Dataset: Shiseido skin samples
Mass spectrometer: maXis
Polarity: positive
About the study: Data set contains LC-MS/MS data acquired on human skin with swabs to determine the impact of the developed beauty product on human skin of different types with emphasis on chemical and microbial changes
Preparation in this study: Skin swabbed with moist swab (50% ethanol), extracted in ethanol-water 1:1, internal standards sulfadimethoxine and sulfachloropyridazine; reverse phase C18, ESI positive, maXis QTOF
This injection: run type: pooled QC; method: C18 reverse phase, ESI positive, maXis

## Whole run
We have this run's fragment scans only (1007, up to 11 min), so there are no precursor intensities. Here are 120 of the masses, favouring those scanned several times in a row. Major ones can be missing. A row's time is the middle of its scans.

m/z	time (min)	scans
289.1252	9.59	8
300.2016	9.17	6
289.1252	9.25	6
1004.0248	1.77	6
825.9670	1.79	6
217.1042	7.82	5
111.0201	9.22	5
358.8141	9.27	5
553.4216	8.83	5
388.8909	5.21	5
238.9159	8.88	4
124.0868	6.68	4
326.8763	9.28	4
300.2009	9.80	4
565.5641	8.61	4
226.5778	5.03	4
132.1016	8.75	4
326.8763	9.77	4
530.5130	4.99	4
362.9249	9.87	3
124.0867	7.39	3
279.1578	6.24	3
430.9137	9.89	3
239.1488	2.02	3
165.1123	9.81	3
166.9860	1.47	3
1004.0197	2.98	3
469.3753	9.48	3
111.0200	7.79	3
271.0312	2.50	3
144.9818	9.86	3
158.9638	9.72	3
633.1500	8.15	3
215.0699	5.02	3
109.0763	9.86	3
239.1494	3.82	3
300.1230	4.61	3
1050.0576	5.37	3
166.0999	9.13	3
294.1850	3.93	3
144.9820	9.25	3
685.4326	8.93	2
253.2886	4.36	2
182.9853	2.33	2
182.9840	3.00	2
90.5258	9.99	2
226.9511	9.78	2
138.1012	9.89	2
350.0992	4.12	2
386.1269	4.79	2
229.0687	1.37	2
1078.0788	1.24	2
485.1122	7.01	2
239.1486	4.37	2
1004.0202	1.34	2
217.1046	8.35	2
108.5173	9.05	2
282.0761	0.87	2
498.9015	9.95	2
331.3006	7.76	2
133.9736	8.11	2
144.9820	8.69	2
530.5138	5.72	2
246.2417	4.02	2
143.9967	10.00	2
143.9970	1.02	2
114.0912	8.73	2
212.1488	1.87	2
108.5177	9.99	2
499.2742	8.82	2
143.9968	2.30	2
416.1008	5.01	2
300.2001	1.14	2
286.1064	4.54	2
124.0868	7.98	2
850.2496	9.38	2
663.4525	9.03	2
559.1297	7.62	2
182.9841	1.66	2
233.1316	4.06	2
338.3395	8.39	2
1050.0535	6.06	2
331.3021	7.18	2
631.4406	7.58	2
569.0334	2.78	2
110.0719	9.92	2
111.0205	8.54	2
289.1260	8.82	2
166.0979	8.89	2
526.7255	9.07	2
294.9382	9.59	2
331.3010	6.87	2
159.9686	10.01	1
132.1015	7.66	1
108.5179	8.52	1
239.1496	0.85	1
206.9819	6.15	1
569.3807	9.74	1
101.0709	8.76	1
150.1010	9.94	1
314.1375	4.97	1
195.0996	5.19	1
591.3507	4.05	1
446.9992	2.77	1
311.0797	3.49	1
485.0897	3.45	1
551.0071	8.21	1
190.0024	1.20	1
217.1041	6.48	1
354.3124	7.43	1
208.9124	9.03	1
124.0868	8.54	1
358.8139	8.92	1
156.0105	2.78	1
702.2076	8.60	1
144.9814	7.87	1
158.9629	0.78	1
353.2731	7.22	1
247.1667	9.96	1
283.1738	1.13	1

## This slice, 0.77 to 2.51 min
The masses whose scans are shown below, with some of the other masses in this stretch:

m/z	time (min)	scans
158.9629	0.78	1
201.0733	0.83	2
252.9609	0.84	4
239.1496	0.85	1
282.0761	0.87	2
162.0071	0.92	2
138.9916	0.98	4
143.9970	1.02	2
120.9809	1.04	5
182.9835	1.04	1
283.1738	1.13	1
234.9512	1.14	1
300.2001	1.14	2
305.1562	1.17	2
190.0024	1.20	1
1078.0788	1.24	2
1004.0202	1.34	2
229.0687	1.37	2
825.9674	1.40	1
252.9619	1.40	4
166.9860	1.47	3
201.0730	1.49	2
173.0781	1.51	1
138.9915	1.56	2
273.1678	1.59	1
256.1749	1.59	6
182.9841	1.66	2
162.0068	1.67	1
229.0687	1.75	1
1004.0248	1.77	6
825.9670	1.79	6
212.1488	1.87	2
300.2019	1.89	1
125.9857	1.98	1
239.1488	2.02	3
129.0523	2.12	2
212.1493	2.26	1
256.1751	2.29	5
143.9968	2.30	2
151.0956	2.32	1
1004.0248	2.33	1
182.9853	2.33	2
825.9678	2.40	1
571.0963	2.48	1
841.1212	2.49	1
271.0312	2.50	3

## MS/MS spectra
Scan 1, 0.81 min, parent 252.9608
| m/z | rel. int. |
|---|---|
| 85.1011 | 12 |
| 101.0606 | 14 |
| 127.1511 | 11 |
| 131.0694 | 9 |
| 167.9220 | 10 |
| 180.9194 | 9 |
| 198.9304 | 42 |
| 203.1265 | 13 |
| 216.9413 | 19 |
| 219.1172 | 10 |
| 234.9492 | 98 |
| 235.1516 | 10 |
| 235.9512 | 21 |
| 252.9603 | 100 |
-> Reads as inorganic or metal-containing ion. A better scan would help confirm this.

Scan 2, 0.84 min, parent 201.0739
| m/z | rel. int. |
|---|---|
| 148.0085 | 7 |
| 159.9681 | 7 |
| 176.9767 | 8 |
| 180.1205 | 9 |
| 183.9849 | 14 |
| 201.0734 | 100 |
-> Reads as inorganic or metal-containing ion. A better scan would help confirm this.

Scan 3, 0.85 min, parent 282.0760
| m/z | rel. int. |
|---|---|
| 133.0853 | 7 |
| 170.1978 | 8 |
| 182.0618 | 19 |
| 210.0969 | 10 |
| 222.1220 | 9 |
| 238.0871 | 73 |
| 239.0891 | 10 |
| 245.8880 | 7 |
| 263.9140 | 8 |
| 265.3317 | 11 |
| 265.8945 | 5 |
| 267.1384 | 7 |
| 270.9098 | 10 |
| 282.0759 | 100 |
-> Ion C16H12NO4+, likely [M+H]+ of C16H11NO4; structure open. A better scan would help confirm this.
Assigned peaks: 282.0759 precursor | 238.0871 C15H12NO2+ | 182.0618 C12H8NO+

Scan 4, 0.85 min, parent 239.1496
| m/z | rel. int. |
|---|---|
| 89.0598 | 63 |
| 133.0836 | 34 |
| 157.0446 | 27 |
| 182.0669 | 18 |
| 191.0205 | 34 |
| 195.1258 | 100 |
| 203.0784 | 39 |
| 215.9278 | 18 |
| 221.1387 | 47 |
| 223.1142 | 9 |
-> Neutral losses: H2O to 221.1387. Low-mass fragments fit 89.0598 C4H9O2+. Commonly read as 89.0598 (polyethylene glycol unit), though other structures fit.

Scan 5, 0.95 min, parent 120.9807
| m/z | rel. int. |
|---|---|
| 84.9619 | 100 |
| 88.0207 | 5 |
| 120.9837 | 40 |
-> Reads as inorganic or metal-containing ion. A better scan would help confirm this.

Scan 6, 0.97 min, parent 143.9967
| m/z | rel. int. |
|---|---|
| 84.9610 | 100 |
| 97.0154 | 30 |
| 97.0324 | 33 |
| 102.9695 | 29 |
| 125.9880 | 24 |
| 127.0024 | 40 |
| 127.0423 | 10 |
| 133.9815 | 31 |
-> Reads as inorganic or metal-containing ion.

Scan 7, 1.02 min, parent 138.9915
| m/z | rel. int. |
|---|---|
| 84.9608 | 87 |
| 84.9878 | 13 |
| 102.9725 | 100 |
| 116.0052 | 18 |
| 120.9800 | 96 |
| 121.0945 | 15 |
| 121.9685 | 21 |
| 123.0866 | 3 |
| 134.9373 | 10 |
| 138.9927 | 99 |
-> Likely calcium adduct ion: CaCH7O5+.

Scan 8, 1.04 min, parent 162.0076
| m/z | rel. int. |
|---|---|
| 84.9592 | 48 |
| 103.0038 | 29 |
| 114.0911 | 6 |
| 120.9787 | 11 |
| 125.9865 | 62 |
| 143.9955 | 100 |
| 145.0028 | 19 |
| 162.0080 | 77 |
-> Reads as inorganic or metal-containing ion.

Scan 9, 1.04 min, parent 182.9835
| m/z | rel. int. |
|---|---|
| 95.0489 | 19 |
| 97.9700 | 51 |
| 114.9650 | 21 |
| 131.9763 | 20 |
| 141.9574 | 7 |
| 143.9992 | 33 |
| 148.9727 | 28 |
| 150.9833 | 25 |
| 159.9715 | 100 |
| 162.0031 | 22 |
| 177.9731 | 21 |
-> Reads as inorganic or metal-containing ion. A better scan would help confirm this.

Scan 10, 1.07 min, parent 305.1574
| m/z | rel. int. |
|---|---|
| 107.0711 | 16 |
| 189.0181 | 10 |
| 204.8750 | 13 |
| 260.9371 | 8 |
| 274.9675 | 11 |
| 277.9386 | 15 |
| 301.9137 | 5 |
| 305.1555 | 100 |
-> Tentative composition C12H26NaO7+. This ion alone may not settle the call.

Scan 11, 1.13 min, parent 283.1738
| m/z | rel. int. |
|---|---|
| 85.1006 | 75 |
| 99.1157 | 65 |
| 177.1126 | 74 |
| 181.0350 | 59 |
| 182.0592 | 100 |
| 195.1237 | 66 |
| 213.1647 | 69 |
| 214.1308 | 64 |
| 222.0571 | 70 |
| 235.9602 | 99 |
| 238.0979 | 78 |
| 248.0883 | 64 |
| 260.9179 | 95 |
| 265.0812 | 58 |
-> Low-mass fragments fit 99.1157 C7H15+, 85.1006 C6H13+.

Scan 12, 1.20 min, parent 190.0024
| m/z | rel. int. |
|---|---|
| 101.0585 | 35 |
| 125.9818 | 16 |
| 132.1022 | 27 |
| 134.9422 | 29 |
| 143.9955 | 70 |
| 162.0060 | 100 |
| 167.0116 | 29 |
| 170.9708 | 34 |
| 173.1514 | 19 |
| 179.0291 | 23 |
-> Neutral losses: CO to 162.0060, CH2O2 to 143.9955.

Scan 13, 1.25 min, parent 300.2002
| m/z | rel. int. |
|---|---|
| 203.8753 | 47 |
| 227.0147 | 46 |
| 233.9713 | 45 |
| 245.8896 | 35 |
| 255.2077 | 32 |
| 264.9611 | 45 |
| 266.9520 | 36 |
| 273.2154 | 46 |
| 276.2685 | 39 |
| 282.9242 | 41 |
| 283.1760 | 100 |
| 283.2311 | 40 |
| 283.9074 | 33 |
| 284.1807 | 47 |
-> Tentative composition C12H30NO7+. A better scan would help confirm this. Some main peaks are unassigned, so the spectrum may be mixed.

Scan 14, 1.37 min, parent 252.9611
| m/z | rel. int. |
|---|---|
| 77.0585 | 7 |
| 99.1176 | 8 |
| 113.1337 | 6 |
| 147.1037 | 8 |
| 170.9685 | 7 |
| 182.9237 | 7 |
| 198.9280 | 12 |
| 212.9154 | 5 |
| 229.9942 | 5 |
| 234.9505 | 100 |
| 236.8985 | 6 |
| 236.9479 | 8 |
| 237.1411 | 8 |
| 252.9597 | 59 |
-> Reads as inorganic or metal-containing ion. A better scan would help confirm this.

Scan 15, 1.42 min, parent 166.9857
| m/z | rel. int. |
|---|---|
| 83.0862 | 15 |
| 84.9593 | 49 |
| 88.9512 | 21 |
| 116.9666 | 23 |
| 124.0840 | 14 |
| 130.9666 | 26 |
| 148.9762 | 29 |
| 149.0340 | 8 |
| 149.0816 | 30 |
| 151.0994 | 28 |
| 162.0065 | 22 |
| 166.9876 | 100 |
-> Neutral losses: H2O to 148.9762.

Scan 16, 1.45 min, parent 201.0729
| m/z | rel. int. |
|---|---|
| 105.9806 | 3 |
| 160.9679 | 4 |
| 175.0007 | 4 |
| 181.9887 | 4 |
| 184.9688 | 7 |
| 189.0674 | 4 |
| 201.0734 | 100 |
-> Reads as inorganic or metal-containing ion. A better scan would help confirm this.

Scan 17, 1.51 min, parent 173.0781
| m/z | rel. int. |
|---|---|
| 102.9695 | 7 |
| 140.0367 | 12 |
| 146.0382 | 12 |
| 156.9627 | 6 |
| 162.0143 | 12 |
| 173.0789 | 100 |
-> Tentative composition C6H14NaO4+. This ion alone may not settle the call.

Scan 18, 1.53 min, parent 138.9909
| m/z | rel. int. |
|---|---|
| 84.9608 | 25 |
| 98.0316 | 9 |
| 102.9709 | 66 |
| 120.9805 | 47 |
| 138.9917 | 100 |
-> Likely calcium adduct ion: CaCH7O5+.

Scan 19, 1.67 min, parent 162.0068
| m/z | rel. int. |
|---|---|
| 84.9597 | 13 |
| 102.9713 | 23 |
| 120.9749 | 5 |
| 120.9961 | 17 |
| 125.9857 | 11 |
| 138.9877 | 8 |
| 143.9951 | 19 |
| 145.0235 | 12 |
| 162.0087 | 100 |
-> Reads as inorganic or metal-containing ion.

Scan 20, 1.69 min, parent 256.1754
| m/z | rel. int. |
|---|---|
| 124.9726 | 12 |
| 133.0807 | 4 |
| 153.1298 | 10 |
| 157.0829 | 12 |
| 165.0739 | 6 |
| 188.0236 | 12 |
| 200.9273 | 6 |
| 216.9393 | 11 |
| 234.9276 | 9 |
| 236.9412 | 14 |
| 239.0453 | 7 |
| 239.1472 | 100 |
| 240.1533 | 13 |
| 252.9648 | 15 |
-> [M+NH4]+ of C10H22O6, probably pentaethylene glycol, OCCOCCOCCOCCOCCO. A better scan would help confirm this.
Assigned peaks: 239.1472 C10H23O6+
Candidates for C10H22O6 [M+NH4]+, with the chance of each: 80% pentaethylene glycol, OCCOCCOCCOCCOCCO | 20% other

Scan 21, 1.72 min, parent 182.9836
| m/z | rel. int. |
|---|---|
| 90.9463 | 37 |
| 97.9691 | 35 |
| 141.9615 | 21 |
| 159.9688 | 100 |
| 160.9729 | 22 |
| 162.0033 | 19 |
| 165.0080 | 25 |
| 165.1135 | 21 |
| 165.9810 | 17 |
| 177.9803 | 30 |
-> Reads as inorganic or metal-containing ion. A better scan would help confirm this.

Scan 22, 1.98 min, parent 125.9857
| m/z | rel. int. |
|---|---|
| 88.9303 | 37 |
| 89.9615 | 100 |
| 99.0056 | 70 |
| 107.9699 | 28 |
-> Tentative composition C3H6Cl2N+. A better scan would help confirm this.

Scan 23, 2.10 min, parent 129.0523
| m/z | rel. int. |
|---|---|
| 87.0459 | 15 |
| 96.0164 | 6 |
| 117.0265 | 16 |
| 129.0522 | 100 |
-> Tentative composition C4H10NaO3+.
Assigned peaks: 129.0522 precursor | 87.0459 C4H7O2+

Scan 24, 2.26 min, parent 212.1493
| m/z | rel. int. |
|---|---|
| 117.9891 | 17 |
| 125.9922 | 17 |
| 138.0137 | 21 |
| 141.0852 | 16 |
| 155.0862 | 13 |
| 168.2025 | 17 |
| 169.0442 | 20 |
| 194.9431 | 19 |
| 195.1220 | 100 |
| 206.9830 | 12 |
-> Neutral losses: NH3 to 195.1220.

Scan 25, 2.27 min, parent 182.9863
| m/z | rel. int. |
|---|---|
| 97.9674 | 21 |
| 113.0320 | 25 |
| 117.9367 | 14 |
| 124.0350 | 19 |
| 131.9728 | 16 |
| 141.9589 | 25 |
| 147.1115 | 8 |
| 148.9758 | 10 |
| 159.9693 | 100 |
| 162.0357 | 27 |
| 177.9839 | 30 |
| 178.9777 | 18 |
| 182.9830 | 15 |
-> Reads as inorganic or metal-containing ion.

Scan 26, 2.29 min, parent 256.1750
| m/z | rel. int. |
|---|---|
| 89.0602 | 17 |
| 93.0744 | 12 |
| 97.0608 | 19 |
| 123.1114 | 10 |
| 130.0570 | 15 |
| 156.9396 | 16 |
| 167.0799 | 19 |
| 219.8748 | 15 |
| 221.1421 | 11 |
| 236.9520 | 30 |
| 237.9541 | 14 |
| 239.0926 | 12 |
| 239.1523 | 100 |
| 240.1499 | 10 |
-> Tentative composition C10H26NO6+. A better scan would help confirm this.

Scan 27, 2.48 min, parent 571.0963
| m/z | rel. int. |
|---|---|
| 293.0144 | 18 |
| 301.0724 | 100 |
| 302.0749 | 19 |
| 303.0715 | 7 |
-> Tentative formulas, best first: C24H27O12S2+ 0.08.

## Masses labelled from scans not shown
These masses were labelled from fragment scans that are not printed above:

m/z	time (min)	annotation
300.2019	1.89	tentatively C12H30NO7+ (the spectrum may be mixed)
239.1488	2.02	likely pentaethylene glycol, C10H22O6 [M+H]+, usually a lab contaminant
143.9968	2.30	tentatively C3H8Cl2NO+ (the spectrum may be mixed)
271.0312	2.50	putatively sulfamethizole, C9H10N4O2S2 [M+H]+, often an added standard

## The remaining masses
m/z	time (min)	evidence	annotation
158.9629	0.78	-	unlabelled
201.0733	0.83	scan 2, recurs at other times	probably an inorganic or metal-containing ion (perhaps background, or a peak's tail)
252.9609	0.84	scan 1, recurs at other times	probably an inorganic or metal-containing ion (perhaps background, or a peak's tail)
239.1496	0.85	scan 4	unlabelled
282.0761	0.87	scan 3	probably C16H11NO4 [M+H]+
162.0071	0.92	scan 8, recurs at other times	probably an inorganic or metal-containing ion (perhaps background, or a peak's tail)
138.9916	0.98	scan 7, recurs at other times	probably a calcium adduct ion (perhaps background, or a peak's tail)
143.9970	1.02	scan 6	probably an inorganic or metal-containing ion
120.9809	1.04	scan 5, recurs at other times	probably an inorganic or metal-containing ion (perhaps background, or a peak's tail)
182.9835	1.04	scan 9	probably an inorganic or metal-containing ion
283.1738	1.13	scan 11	unlabelled
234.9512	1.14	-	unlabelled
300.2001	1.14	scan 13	tentatively C12H30NO7+ (the spectrum may be mixed)
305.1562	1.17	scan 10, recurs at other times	tentatively C12H26NaO7+ (perhaps background, or a peak's tail)
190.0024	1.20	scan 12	unlabelled
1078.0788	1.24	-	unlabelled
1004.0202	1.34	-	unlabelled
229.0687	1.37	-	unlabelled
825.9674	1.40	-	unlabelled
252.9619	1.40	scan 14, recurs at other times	probably an inorganic or metal-containing ion (perhaps background, or a peak's tail)
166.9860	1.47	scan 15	unlabelled
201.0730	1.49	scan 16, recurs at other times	probably an inorganic or metal-containing ion (perhaps background, or a peak's tail)
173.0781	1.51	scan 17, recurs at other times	tentatively C6H14NaO4+ (perhaps background, or a peak's tail)
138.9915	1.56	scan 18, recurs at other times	probably a calcium adduct ion (perhaps background, or a peak's tail)
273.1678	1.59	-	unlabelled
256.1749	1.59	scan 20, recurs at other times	likely pentaethylene glycol, C10H22O6 [M+NH4]+, usually a lab contaminant (perhaps background, or a peak's tail)
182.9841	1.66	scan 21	probably an inorganic or metal-containing ion
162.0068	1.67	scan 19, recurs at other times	probably an inorganic or metal-containing ion (perhaps background, or a peak's tail)
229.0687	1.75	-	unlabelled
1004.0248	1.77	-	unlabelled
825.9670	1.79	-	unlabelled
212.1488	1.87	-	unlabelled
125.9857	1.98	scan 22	tentatively C3H6Cl2N+
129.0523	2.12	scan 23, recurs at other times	tentatively C4H10NaO3+ (perhaps background, or a peak's tail)
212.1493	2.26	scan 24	unlabelled
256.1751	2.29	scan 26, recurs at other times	tentatively C10H26NO6+ (perhaps background, or a peak's tail)
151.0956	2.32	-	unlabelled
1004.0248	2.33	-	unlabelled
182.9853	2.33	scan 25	probably an inorganic or metal-containing ion
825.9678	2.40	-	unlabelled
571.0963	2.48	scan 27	unlabelled
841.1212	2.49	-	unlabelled